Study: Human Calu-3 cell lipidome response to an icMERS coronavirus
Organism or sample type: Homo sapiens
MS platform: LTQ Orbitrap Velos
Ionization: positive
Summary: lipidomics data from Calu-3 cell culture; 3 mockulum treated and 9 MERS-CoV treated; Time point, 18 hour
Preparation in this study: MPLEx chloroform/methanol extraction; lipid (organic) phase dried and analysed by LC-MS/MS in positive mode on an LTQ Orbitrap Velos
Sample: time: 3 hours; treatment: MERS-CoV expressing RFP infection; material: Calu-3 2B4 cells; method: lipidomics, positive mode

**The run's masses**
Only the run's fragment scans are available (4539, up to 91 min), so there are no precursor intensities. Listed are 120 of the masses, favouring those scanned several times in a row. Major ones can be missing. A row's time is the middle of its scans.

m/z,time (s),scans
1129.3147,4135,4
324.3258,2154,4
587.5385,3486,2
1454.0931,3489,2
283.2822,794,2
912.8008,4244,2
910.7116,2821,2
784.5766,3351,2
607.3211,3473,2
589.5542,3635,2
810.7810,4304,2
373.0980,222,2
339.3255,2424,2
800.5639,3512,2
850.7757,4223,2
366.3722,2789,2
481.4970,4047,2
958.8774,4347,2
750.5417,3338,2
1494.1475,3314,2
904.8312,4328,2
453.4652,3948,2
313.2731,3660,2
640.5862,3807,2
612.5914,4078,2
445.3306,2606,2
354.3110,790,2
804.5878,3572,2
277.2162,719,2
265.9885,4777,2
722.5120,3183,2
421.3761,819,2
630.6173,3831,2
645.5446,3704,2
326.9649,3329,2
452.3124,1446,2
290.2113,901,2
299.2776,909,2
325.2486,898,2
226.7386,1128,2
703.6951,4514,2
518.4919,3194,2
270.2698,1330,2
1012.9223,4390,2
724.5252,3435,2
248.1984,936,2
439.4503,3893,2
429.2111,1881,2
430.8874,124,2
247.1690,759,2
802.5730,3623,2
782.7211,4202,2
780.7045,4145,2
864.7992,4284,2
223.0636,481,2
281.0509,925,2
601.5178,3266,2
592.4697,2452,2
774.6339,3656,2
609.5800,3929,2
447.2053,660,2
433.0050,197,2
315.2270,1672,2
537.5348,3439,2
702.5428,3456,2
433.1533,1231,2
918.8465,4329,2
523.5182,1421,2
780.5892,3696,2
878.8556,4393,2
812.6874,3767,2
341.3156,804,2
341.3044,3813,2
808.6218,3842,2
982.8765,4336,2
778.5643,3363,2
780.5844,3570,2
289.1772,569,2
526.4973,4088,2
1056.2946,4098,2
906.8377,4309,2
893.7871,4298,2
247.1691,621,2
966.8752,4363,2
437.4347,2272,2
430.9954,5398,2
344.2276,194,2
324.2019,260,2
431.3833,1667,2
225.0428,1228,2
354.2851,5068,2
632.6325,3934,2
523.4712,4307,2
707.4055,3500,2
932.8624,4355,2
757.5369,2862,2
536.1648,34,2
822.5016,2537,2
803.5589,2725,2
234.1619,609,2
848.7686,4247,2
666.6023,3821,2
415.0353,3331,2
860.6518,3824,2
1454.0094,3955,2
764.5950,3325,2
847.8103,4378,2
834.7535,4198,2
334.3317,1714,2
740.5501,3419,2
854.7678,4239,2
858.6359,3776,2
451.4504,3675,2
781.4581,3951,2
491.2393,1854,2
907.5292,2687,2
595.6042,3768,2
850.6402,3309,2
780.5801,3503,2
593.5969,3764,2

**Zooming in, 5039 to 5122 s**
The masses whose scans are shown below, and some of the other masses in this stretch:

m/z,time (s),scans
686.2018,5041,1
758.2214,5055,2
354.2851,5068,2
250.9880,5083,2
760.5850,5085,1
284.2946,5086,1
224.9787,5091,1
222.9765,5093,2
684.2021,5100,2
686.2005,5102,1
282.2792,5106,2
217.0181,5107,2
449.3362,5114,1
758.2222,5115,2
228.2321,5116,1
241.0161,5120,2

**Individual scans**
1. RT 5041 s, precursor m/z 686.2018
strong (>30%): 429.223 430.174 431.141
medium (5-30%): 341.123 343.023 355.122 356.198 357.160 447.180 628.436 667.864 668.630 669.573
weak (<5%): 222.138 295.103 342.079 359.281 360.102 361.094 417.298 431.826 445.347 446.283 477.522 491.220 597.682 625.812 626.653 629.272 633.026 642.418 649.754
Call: Reads as siloxane background ion. This scan alone may not settle the call. Estimated probability 0.93.

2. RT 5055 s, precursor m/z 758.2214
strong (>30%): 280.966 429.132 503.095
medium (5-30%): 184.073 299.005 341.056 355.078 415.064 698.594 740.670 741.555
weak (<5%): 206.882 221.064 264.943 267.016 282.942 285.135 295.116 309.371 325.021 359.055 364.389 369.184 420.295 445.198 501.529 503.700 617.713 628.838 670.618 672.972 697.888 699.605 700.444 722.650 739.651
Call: Reads as siloxane background ion. This scan alone may not settle the call. Estimated probability 0.93.

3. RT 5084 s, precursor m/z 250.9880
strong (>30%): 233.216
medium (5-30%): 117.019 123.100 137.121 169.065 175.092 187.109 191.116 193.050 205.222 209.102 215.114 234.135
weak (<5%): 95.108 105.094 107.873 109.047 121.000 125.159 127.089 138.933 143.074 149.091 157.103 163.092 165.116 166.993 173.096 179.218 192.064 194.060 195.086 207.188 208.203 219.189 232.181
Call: Reads as inorganic or metal-containing ion. This scan alone may not settle the call. Estimated probability 0.78.

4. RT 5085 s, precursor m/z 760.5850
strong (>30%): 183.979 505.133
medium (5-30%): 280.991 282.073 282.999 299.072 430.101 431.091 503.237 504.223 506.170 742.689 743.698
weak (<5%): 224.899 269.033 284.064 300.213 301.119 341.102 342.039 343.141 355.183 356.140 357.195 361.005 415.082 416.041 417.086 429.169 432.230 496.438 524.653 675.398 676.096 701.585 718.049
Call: A weak lead: PC 34:1, C42H82NO8P, [M+H]+.

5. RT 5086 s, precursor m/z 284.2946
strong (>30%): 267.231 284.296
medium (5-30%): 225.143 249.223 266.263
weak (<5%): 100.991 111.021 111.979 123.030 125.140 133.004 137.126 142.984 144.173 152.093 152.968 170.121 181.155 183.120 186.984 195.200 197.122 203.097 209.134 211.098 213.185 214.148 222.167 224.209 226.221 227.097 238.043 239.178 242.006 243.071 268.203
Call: Tentative composition C18H38NO+.

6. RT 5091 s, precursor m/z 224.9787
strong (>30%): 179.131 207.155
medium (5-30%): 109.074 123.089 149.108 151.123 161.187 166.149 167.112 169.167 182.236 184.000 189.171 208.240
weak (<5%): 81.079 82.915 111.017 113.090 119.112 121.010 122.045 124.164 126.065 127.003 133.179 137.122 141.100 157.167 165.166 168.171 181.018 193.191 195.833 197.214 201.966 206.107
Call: No formula scored well. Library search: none.

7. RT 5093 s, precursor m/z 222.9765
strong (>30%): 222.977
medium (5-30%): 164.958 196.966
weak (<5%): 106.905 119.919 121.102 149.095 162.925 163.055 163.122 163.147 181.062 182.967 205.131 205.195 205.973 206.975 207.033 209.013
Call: Reads as inorganic or metal-containing ion. Estimated probability 0.80.

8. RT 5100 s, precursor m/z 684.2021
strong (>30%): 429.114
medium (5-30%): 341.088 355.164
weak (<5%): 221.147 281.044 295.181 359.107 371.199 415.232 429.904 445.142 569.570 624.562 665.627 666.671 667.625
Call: Reads as siloxane background ion. This scan alone may not settle the call. Estimated probability 0.93.

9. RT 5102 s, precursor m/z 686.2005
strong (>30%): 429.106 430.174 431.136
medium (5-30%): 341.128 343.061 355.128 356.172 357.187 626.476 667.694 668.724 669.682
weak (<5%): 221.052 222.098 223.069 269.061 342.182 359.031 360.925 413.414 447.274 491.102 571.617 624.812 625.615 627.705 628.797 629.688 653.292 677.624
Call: Reads as siloxane background ion. This scan alone may not settle the call. Estimated probability 0.93.

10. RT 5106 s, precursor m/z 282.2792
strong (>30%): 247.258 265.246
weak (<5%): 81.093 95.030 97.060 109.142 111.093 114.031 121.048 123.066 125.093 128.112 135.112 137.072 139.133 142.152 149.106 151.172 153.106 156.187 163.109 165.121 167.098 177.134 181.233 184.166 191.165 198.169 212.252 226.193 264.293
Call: Ion formula C18H36NO+; adduct and structure open. This scan alone may not settle the call. Much of the strong signal is not assigned to this ion.

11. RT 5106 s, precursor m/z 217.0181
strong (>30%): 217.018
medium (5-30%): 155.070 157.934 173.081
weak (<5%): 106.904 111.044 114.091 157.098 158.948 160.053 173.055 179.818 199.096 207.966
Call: By mass alone: 111.044 C6H7O2+. No formula scored well. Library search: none.

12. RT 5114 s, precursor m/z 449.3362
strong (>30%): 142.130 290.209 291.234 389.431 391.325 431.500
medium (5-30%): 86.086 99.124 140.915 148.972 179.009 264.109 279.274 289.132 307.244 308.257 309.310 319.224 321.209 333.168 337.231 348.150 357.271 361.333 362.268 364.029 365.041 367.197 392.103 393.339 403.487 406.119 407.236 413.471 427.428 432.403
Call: Tentative composition C26H45N2O4+. This scan alone may not settle the call.

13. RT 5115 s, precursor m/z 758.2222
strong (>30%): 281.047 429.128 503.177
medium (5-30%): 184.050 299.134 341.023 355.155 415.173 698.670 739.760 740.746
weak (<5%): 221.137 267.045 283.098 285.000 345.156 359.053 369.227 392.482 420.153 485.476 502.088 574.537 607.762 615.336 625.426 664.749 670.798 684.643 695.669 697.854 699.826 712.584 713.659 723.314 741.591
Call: Reads as siloxane background ion. This scan alone may not settle the call. Estimated probability 0.93.

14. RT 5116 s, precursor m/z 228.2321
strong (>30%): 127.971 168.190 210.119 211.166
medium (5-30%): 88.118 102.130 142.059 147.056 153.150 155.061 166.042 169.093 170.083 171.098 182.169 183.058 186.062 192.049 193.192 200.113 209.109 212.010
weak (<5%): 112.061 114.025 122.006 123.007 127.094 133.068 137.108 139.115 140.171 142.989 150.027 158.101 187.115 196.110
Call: Tentative composition C14H30NO+.

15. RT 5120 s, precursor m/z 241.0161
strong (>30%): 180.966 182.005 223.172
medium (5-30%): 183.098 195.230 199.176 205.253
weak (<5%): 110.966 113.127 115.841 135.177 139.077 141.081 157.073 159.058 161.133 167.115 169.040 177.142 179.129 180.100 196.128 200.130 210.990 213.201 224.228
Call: Reads as inorganic or metal-containing ion. This scan alone may not settle the call. Estimated probability 0.78.

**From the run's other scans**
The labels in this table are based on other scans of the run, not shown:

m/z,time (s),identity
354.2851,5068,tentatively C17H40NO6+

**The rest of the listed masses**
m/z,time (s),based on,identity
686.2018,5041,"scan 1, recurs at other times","probably a siloxane background ion (perhaps background, or a peak's tail)"
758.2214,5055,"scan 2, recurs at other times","probably a siloxane background ion (perhaps background, or a peak's tail)"
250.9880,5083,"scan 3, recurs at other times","probably an inorganic or metal-containing ion (perhaps background, or a peak's tail)"
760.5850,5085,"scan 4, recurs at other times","tentatively PC 34:1, C42H82NO8P [M+H]+ (perhaps background, or a peak's tail)"
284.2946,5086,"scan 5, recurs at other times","tentatively C18H38NO+ (perhaps background, or a peak's tail)"
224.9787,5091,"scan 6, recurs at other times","unassigned (perhaps background, or a peak's tail)"
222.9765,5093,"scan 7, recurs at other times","probably an inorganic or metal-containing ion (perhaps background, or a peak's tail)"
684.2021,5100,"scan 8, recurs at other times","probably a siloxane background ion (perhaps background, or a peak's tail)"
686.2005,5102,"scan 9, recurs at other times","probably a siloxane background ion (perhaps background, or a peak's tail)"
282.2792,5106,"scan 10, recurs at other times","probably C18H36NO+ (the spectrum may be mixed) (perhaps background, or a peak's tail)"
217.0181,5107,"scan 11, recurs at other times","unassigned (perhaps background, or a peak's tail)"
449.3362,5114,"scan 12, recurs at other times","tentatively C26H45N2O4+ (perhaps background, or a peak's tail)"
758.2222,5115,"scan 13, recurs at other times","probably a siloxane background ion (perhaps background, or a peak's tail)"
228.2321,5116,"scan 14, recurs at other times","tentatively C14H30NO+ (perhaps background, or a peak's tail)"
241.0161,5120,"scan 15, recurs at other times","probably an inorganic or metal-containing ion (perhaps background, or a peak's tail)"